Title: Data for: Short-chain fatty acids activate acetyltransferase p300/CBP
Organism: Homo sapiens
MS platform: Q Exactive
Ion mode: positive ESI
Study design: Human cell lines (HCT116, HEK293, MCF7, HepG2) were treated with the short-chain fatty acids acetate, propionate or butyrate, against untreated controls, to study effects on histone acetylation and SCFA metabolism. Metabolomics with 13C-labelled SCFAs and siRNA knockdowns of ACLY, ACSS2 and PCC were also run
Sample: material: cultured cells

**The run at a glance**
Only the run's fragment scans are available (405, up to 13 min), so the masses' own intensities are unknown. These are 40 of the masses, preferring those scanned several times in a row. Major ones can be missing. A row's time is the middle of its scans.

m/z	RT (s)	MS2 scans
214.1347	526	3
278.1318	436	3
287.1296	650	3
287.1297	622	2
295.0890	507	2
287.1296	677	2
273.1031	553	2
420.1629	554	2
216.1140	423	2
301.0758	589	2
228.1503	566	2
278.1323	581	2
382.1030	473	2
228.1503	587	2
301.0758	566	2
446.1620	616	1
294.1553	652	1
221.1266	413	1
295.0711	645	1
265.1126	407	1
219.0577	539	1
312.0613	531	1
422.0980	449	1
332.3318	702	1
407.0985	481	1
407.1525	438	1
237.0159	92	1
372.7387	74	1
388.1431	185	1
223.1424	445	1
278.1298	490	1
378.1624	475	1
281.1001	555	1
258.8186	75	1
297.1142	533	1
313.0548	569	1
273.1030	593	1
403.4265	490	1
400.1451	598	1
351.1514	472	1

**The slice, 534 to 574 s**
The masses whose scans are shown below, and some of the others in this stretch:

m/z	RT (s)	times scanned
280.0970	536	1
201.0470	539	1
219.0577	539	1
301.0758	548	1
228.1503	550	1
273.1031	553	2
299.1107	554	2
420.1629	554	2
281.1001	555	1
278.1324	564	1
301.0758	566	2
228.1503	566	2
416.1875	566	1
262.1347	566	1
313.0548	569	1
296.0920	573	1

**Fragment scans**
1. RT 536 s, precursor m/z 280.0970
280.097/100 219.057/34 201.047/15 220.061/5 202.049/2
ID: Ion formula probably C18H16OP+. What was isolated is the M+1 isotope of that ion.

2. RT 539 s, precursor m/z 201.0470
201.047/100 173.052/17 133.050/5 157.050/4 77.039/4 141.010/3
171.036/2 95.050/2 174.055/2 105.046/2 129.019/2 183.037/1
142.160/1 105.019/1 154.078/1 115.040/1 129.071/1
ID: Likely formula C12H9OP ([M+H]+, ion C12H10OP+).

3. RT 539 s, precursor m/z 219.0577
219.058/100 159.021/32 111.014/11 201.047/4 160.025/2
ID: Ion formula probably C12H12O2P+.

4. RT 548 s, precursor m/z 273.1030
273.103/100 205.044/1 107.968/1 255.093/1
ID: Ion formula C18H13N2O+; adduct and structure open. This scan alone may not settle the call.

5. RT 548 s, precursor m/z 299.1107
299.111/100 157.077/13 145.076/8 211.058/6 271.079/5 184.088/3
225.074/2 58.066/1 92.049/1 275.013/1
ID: Ion formula probably C12H20NaO7+.

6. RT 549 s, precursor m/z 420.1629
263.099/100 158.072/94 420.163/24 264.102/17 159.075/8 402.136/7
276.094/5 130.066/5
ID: Low-mass fragments fit 158.072 C9H8N3+. Formula candidates: C20H27ClN5OS+ 0.13. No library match.

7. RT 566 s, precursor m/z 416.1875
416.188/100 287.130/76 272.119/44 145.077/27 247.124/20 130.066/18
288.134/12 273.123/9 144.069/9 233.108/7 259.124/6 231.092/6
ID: Low-mass fragments fit 145.077 C9H9N2+, 130.066 C9H8N+. Commonly read as 130.066 (indole methylene), though other structures fit. Formula: undetermined. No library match.

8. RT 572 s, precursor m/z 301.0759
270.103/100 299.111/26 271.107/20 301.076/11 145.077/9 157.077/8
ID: Ion formula probably C18H15NaOP+. This ion alone may not settle the call.

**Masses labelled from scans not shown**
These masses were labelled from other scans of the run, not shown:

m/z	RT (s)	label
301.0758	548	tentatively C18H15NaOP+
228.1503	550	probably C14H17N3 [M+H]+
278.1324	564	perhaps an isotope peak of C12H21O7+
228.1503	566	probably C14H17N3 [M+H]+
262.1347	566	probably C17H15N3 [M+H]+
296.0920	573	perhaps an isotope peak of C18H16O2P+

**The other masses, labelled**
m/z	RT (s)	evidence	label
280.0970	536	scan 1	perhaps an isotope peak of C18H16OP+
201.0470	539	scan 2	probably C12H9OP [M+H]+
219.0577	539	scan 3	tentatively C12H12O2P+
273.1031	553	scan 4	probably C18H13N2O+
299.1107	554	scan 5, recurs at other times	tentatively C12H20NaO7+ (perhaps background, or a peak's tail)
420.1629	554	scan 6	unlabelled
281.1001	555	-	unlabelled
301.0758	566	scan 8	tentatively C18H15NaOP+
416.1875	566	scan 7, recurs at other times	unlabelled (perhaps background, or a peak's tail)
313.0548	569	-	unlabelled